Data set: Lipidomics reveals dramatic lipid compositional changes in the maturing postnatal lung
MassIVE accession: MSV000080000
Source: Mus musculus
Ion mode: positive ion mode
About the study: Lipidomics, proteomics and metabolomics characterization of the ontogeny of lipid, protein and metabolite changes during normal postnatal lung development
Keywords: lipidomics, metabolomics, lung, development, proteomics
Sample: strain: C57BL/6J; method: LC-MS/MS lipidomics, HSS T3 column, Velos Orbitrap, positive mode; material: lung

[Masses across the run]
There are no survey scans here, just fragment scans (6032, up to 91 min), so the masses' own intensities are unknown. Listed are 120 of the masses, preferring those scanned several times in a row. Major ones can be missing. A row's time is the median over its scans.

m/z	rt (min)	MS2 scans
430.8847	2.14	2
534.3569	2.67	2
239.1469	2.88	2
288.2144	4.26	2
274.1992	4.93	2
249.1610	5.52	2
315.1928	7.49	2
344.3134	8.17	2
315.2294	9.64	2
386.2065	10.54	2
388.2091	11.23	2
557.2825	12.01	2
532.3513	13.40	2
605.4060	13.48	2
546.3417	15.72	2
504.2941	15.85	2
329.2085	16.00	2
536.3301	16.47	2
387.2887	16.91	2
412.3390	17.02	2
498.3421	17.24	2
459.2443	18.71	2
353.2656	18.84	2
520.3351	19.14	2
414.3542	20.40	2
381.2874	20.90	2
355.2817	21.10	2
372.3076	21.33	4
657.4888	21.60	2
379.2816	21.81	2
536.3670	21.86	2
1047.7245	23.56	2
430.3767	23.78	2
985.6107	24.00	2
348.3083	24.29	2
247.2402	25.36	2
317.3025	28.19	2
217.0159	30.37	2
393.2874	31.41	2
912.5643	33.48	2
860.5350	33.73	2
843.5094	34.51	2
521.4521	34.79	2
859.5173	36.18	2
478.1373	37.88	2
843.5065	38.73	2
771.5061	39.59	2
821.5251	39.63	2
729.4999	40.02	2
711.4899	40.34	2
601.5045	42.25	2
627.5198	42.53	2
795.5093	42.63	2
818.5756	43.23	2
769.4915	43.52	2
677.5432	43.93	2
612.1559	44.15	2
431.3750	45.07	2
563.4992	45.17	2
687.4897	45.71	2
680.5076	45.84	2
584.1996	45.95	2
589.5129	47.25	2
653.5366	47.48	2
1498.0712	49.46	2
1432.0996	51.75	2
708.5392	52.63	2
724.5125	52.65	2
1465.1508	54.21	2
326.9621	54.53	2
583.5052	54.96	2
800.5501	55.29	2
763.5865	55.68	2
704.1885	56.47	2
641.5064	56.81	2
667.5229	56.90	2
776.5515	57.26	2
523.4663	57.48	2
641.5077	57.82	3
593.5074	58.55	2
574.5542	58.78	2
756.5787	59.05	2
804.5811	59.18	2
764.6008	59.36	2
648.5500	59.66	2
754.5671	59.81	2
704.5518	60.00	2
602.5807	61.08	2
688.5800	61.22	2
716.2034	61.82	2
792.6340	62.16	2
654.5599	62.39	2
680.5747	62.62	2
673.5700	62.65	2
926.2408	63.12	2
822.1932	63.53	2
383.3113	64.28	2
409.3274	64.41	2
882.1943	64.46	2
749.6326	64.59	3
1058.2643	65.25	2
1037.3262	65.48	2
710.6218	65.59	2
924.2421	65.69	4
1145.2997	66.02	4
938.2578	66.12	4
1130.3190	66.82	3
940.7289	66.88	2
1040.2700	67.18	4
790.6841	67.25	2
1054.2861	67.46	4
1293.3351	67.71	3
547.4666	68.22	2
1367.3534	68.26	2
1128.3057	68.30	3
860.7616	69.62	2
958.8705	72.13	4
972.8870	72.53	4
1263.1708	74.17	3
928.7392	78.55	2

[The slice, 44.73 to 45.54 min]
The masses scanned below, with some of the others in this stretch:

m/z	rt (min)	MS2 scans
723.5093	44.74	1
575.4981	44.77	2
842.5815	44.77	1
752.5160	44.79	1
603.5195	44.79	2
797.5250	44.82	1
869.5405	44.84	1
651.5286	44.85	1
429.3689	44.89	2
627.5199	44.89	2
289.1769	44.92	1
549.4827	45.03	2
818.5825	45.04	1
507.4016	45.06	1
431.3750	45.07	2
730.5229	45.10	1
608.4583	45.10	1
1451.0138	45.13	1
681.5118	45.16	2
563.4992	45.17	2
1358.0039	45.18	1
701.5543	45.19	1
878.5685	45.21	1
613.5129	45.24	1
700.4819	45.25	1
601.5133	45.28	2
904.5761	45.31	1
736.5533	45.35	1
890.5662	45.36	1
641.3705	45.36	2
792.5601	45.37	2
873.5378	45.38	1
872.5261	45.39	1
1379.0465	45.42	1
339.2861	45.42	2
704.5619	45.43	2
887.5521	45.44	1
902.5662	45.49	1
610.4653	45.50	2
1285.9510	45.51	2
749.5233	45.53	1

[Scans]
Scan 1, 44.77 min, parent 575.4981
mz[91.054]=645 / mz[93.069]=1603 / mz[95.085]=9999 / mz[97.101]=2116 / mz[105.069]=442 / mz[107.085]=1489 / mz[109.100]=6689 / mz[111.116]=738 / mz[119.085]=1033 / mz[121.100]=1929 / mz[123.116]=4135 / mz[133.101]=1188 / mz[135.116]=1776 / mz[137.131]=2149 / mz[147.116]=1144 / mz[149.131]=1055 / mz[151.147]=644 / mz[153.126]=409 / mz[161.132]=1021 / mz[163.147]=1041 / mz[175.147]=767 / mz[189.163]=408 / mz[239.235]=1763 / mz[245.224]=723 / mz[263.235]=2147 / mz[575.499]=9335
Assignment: Ion formula C37H67O4+; adduct and structure open. (p = 0.99).
Assigned peaks: m/z 575.499 C37H67O4+ (precursor) | m/z 263.235 C18H31O+ | m/z 245.224 C18H29+ | m/z 239.235 C16H31O+ | m/z 189.163 C14H21+ | m/z 175.147 C13H19+ | m/z 163.147 C12H19+ | m/z 161.132 C12H17+ | m/z 153.126 C10H17O+ | m/z 151.147 C11H19+ | m/z 149.131 C11H17+ | m/z 147.116 C11H15+ | m/z 137.131 C10H17+ | m/z 135.116 C10H15+ | m/z 133.101 C10H13+ | m/z 123.116 C9H15+ | m/z 121.100 C9H13+ | m/z 119.085 C9H11+ | m/z 111.116 C8H15+ | m/z 109.100 C8H13+ | m/z 107.085 C8H11+ | m/z 105.069 C8H9+ | m/z 97.101 C7H13+ | m/z 95.085 C7H11+ | m/z 93.069 C7H9+ | m/z 91.054 C7H7+

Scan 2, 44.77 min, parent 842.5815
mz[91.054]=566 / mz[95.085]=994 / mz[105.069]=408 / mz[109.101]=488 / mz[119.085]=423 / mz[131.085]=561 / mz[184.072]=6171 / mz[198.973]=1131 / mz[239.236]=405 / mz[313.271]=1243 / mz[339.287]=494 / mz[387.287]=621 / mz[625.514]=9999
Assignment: A weak lead: PC 38:4;O2, C46H84NO10P, [M+H]+. This spectrum alone may not be enough to confirm it. (p = 0.54).
Assigned peaks: m/z 387.287 C25H39O3+ | m/z 339.287 C21H39O3+ | m/z 313.271 C19H37O3+ | m/z 239.236 C16H31O+ | m/z 184.072 C5H15NO4P+ | m/z 131.085 C10H11+ | m/z 119.085 C9H11+ | m/z 109.101 C8H13+ | m/z 105.069 C8H9+ | m/z 95.085 C7H11+ | m/z 91.054 C7H7+

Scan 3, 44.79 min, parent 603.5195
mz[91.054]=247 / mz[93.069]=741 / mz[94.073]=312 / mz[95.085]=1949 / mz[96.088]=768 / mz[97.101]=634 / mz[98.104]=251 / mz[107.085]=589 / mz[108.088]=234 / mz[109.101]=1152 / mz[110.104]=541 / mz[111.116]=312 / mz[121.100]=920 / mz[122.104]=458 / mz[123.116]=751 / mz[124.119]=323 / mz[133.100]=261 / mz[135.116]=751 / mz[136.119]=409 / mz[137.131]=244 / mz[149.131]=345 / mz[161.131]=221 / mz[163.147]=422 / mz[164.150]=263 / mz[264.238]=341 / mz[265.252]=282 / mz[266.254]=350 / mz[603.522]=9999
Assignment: Small ions: 163.147 C12H19+, 161.131 C12H17+, 149.131 C11H17+, 137.131 C10H17+, 135.116 C10H15+, 133.100 C10H13+, 123.116 C9H15+, 121.100 C9H13+, 111.116 C8H15+, 109.101 C8H13+, 107.085 C8H11+, 97.101 C7H13+, 95.085 C7H11+, 93.069 C7H9+, 91.054 C7H7+. Tentative formulas, best first: C41H67N2O+ 0.09. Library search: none.

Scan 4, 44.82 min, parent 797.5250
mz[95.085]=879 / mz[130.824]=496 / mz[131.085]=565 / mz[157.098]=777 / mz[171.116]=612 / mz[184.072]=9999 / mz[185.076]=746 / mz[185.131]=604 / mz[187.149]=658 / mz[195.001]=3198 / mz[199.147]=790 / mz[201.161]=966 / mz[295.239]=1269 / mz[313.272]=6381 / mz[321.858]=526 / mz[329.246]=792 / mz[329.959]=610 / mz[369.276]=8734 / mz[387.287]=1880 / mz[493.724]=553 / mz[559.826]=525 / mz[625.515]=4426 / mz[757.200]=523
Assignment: Small ions: 171.116 C13H15+, 131.085 C10H11+, 95.085 C7H11+. No confident formula. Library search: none.

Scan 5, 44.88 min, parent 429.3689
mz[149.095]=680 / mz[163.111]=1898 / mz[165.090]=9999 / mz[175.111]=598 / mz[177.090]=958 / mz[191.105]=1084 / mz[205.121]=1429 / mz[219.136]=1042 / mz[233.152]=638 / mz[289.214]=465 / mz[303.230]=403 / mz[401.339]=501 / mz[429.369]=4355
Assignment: Ion formula C29H49O2+; adduct and structure open. (p = 0.99). Likely class: Prenol lipids.
Assigned peaks: m/z 429.369 C29H49O2+ (precursor) | m/z 401.339 C27H45O2+ loss of C2H4 | m/z 303.230 C20H31O2+ | m/z 289.214 C19H29O2+ | m/z 233.152 C15H21O2+ | m/z 219.136 C14H19O2+ | m/z 205.121 C13H17O2+ | m/z 191.105 C12H15O2+ | m/z 177.090 C11H13O2+ | m/z 175.111 C12H15O+ | m/z 165.090 C10H13O2+ | m/z 163.111 C11H15O+ | m/z 149.095 C10H13O+

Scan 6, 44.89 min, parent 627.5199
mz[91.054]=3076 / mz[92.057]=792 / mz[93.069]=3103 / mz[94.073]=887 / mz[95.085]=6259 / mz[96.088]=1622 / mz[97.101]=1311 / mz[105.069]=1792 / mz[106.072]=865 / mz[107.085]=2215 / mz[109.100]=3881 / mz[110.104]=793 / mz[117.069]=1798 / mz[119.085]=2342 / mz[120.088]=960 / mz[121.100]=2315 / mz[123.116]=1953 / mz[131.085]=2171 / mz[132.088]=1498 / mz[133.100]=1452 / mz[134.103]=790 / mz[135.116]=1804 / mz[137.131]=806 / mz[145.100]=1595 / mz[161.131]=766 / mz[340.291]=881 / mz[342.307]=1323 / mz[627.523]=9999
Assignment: Small ions: 161.131 C12H17+, 145.100 C11H13+, 137.131 C10H17+, 135.116 C10H15+, 133.100 C10H13+, 131.085 C10H11+, 123.116 C9H15+, 121.100 C9H13+, 119.085 C9H11+, 117.069 C9H9+, 109.100 C8H13+, 107.085 C8H11+, 105.069 C8H9+, 97.101 C7H13+, 95.085 C7H11+, 93.069 C7H9+, 91.054 C7H7+. Commonly read as 91.054 (benzyl or tropylium), though other structures fit. No confident formula. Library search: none.

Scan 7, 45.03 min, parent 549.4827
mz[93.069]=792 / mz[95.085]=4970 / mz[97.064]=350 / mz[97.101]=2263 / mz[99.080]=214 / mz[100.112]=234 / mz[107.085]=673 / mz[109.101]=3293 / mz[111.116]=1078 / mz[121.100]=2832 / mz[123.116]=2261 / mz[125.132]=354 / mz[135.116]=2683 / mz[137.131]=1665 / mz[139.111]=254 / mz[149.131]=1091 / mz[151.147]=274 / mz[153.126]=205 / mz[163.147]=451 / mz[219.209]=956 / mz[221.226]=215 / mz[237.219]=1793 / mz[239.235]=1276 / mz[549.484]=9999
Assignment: Ion formula C35H65O4+; adduct and structure open. (p = 0.99). Likely class: Glycerolipids.
Assigned peaks: m/z 549.484 C35H65O4+ (precursor) | m/z 239.235 C16H31O+ | m/z 237.219 C16H29O+ | m/z 221.226 C16H29+ | m/z 219.209 C16H27+ | m/z 163.147 C12H19+ | m/z 153.126 C10H17O+ | m/z 151.147 C11H19+ | m/z 149.131 C11H17+ | m/z 139.111 C9H15O+ | m/z 137.131 C10H17+ | m/z 135.116 C10H15+ | m/z 125.132 C9H17+ | m/z 123.116 C9H15+ | m/z 121.100 C9H13+ | m/z 111.116 C8H15+ | m/z 109.101 C8H13+ | m/z 107.085 C8H11+ | m/z 99.080 C6H11O+ | m/z 97.101 C7H13+ | m/z 97.064 C6H9O+ | m/z 95.085 C7H11+ | m/z 93.069 C7H9+

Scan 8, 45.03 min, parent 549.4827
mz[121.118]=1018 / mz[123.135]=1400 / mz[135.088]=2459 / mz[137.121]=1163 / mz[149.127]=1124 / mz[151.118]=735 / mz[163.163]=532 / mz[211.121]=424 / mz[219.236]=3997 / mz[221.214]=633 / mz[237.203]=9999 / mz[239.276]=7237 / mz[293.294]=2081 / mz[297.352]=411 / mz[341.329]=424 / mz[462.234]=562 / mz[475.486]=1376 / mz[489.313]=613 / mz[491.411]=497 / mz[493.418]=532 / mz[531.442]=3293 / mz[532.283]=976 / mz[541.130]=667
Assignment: Tentative composition C35H65O4+. Much of the strong signal is not assigned to this ion.

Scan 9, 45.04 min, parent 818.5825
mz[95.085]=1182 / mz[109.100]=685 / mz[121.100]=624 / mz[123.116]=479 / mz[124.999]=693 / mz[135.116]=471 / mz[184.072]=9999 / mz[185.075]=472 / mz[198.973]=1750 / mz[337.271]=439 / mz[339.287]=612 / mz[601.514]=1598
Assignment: C44H85NO10P+; most likely C44H84NO10P as [M+H]+. No structure assigned. (p = 0.78). Likely class: Glycerophospholipids.
Assigned peaks: m/z 601.514 C39H69O4+ | m/z 339.287 C21H39O3+ | m/z 337.271 C21H37O3+ | m/z 184.072 C5H15NO4P+ | m/z 135.116 C10H15+ | m/z 124.999 C2H6O4P+ | m/z 123.116 C9H15+ | m/z 121.100 C9H13+ | m/z 109.100 C8H13+ | m/z 95.085 C7H11+

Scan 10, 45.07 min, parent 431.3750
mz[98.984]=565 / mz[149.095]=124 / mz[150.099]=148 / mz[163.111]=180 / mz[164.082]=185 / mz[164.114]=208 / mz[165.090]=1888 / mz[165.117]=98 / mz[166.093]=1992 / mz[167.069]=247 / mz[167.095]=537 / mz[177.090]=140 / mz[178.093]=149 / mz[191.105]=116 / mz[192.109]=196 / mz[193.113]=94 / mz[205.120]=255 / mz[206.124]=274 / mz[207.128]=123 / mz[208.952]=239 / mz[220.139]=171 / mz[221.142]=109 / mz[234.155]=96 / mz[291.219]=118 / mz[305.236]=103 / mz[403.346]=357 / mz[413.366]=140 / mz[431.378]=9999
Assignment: Losses from the precursor: C2H4 to 403.346. Small ions: 163.111 C11H15O+, 149.095 C10H13O+. No confident formula. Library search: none.

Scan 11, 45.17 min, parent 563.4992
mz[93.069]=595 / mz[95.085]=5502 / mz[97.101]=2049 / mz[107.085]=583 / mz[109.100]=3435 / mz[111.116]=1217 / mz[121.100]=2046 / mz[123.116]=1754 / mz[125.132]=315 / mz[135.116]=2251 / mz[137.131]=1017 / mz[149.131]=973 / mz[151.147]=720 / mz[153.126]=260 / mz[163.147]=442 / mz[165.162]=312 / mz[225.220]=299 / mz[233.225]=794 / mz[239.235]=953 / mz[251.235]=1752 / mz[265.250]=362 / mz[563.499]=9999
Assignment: Tentative composition C36H67O4+.
Assigned peaks: m/z 563.499 C36H67O4+ (precursor) | m/z 251.235 C17H31O+ | m/z 239.235 C16H31O+ | m/z 233.225 C17H29+ | m/z 225.220 C15H29O+ | m/z 165.162 C12H21+ | m/z 163.147 C12H19+ | m/z 153.126 C10H17O+ | m/z 151.147 C11H19+ | m/z 149.131 C11H17+ | m/z 137.131 C10H17+ | m/z 135.116 C10H15+ | m/z 125.132 C9H17+ | m/z 123.116 C9H15+ | m/z 121.100 C9H13+ | m/z 111.116 C8H15+ | m/z 109.100 C8H13+ | m/z 107.085 C8H11+ | m/z 97.101 C7H13+ | m/z 95.085 C7H11+ | m/z 93.069 C7H9+

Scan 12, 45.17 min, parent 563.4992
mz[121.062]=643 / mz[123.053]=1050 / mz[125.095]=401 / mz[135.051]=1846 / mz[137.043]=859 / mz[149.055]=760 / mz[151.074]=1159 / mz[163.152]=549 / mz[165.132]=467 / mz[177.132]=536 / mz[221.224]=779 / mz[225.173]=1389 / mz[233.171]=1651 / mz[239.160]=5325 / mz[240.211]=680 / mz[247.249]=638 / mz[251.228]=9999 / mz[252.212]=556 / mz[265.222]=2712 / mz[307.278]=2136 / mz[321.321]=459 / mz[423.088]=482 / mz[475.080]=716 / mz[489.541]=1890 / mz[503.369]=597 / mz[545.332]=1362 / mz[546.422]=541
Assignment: Ion formula C36H67O4+; adduct and structure open. A better scan would help confirm this.

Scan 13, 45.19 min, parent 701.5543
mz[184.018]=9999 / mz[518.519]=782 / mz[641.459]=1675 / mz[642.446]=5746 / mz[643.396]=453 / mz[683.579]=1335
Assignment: Tentative composition C39H78N2O6P+. Another ion of the same compound would help confirm this.

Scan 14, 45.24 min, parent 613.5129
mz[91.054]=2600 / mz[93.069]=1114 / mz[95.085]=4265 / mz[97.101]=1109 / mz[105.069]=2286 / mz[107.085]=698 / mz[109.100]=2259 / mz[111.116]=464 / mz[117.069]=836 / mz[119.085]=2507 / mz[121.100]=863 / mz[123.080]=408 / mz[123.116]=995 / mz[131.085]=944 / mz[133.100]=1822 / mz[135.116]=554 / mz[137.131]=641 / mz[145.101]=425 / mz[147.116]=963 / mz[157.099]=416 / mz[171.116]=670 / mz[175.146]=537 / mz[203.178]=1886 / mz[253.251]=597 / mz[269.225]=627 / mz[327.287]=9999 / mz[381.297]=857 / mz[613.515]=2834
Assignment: Tentative composition C40H69O4+.
Assigned peaks: m/z 613.515 C40H69O4+ (precursor) | m/z 381.297 C23H41O4+ | m/z 327.287 C20H39O3+ | m/z 269.225 C20H29+ | m/z 253.251 C17H33O+ | m/z 203.178 C15H23+ | m/z 175.146 C13H19+ | m/z 171.116 C13H15+ | m/z 157.099 C12H13+ | m/z 147.116 C11H15+ | m/z 145.101 C11H13+ | m/z 137.131 C10H17+ | m/z 135.116 C10H15+ | m/z 133.100 C10H13+ | m/z 131.085 C10H11+ | m/z 123.116 C9H15+ | m/z 123.080 C8H11O+ | m/z 121.100 C9H13+ | m/z 119.085 C9H11+ | m/z 117.069 C9H9+ | m/z 111.116 C8H15+ | m/z 109.100 C8H13+ | m/z 107.085 C8H11+ | m/z 105.069 C8H9+ | m/z 97.101 C7H13+ | m/z 95.085 C7H11+ | m/z 93.069 C7H9+ | m/z 91.054 C7H7+

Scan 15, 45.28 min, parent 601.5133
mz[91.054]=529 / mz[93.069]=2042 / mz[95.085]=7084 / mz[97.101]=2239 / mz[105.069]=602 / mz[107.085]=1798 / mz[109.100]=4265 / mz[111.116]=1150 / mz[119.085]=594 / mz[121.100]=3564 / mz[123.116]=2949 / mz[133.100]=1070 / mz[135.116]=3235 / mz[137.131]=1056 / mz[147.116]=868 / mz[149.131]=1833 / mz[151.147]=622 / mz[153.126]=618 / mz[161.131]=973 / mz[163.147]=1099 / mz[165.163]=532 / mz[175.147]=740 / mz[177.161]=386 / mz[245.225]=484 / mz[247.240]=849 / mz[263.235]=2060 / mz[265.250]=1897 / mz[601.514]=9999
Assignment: C39H69O4+; most likely C39H70O5 as [M+H-H2O]+. No structure assigned. (p = 0.84).
Assigned peaks: m/z 601.514 C39H69O4+ (precursor) | m/z 265.250 C18H33O+ | m/z 263.235 C18H31O+ | m/z 247.240 C18H31+ | m/z 245.225 C18H29+ | m/z 175.147 C13H19+ | m/z 165.163 C12H21+ | m/z 163.147 C12H19+ | m/z 161.131 C12H17+ | m/z 153.126 C10H17O+ | m/z 151.147 C11H19+ | m/z 149.131 C11H17+ | m/z 147.116 C11H15+ | m/z 137.131 C10H17+ | m/z 135.116 C10H15+ | m/z 133.100 C10H13+ | m/z 123.116 C9H15+ | m/z 121.100 C9H13+ | m/z 119.085 C9H11+ | m/z 111.116 C8H15+ | m/z 109.100 C8H13+ | m/z 107.085 C8H11+ | m/z 105.069 C8H9+ | m/z 97.101 C7H13+ | m/z 95.085 C7H11+ | m/z 93.069 C7H9+ | m/z 91.054 C7H7+

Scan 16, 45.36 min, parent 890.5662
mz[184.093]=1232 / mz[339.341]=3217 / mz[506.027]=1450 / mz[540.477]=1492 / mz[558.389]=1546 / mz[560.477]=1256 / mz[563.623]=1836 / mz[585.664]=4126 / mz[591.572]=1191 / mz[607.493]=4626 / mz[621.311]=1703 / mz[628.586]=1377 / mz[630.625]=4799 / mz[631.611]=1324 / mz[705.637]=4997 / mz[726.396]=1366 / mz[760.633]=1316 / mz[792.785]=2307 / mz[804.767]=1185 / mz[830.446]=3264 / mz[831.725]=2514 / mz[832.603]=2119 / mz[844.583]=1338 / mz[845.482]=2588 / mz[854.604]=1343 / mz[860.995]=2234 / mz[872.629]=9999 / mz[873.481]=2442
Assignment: Tentative composition C46H85NO13P+. A better scan would help confirm this. Much of the strong signal is not assigned to this ion.

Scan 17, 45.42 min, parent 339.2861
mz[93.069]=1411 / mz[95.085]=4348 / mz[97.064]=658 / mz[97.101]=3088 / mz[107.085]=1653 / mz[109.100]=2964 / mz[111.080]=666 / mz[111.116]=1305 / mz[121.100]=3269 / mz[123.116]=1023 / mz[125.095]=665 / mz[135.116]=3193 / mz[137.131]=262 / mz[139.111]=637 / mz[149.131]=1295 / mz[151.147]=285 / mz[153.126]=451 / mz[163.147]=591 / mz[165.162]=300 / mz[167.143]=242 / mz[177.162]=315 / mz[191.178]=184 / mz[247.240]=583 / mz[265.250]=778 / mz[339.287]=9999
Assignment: Ion formula C21H39O3+; adduct and structure open. (p = 1.00).
Assigned peaks: m/z 339.287 C21H39O3+ (precursor) | m/z 265.250 C18H33O+ loss of C3H6O2 | m/z 247.240 C18H31+ loss of C3H8O3 | m/z 191.178 C14H23+ | m/z 177.162 C13H21+ | m/z 167.143 C11H19O+ | m/z 165.162 C12H21+ | m/z 163.147 C12H19+ | m/z 153.126 C10H17O+ | m/z 151.147 C11H19+ | m/z 149.131 C11H17+ | m/z 139.111 C9H15O+ | m/z 137.131 C10H17+ | m/z 135.116 C10H15+ | m/z 125.095 C8H13O+ | m/z 123.116 C9H15+ | m/z 121.100 C9H13+ | m/z 111.116 C8H15+ | m/z 111.080 C7H11O+ | m/z 109.100 C8H13+ | m/z 107.085 C8H11+ | m/z 97.101 C7H13+ | m/z 97.064 C6H9O+ | m/z 95.085 C7H11+ | m/z 93.069 C7H9+

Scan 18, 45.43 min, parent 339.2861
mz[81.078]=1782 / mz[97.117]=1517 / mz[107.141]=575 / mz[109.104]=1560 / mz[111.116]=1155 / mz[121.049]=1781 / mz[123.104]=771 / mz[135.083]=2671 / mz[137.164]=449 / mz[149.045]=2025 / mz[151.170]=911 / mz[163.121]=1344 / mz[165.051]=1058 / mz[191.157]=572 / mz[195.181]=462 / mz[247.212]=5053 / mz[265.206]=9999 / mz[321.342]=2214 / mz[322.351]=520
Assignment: Ion formula C21H39O3+; adduct and structure open. A better scan would help confirm this. Much of the strong signal is not assigned to this ion.

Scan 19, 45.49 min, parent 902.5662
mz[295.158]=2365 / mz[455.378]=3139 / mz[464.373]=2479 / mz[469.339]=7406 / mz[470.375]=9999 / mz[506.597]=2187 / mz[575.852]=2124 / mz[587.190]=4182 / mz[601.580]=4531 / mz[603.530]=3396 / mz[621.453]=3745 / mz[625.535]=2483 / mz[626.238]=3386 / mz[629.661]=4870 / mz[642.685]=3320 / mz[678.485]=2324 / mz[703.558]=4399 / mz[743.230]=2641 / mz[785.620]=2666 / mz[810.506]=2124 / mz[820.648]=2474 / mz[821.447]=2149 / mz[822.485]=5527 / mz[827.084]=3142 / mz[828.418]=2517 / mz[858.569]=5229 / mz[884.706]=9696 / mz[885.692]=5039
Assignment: Tentative composition C47H85NO13P+. Another ion of the same compound would help confirm this.

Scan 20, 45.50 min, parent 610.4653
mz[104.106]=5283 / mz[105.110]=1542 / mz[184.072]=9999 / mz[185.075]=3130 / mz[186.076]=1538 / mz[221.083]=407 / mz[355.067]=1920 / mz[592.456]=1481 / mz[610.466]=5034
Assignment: A weak lead: LPC 24:0, C32H66NO7P, [M+H]+. The selected precursor is its M+2 isotope peak. (p = 0.67)

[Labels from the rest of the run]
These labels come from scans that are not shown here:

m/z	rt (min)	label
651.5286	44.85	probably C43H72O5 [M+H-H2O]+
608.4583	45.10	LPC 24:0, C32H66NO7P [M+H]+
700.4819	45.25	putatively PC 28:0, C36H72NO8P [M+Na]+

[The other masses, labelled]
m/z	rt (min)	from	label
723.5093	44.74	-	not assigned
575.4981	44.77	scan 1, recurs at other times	C37H67O4+ (perhaps background, or a peak's tail)
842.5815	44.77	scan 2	tentatively PC 38:4;O2, C46H84NO10P [M+H]+
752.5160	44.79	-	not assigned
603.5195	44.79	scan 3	not assigned
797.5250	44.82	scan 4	not assigned
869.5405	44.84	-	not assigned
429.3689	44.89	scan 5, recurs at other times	C29H49O2+ (perhaps background, or a peak's tail)
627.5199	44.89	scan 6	not assigned
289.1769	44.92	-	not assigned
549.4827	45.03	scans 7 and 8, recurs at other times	C35H65O4+ (perhaps background, or a peak's tail)
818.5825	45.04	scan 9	probably C44H84NO10P [M+H]+
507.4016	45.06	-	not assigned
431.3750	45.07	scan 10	not assigned
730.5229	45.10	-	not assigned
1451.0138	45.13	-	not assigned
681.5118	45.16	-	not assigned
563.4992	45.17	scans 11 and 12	tentatively C36H67O4+
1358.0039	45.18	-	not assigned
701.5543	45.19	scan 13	tentatively C39H78N2O6P+
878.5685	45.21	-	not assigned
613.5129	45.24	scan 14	tentatively C40H69O4+
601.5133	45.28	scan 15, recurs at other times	probably C39H70O5 [M+H-H2O]+ (perhaps background, or a peak's tail)
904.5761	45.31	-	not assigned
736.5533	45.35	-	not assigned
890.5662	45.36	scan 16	tentatively C46H85NO13P+ (the spectrum may be mixed)
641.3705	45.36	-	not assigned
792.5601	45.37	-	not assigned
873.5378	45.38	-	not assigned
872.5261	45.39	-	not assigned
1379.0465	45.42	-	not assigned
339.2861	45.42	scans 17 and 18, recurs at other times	C21H39O3+ (perhaps background, or a peak's tail)
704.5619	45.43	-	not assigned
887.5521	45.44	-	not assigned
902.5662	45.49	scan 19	tentatively C47H85NO13P+
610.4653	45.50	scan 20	perhaps an isotope peak of C32H67NO7P+
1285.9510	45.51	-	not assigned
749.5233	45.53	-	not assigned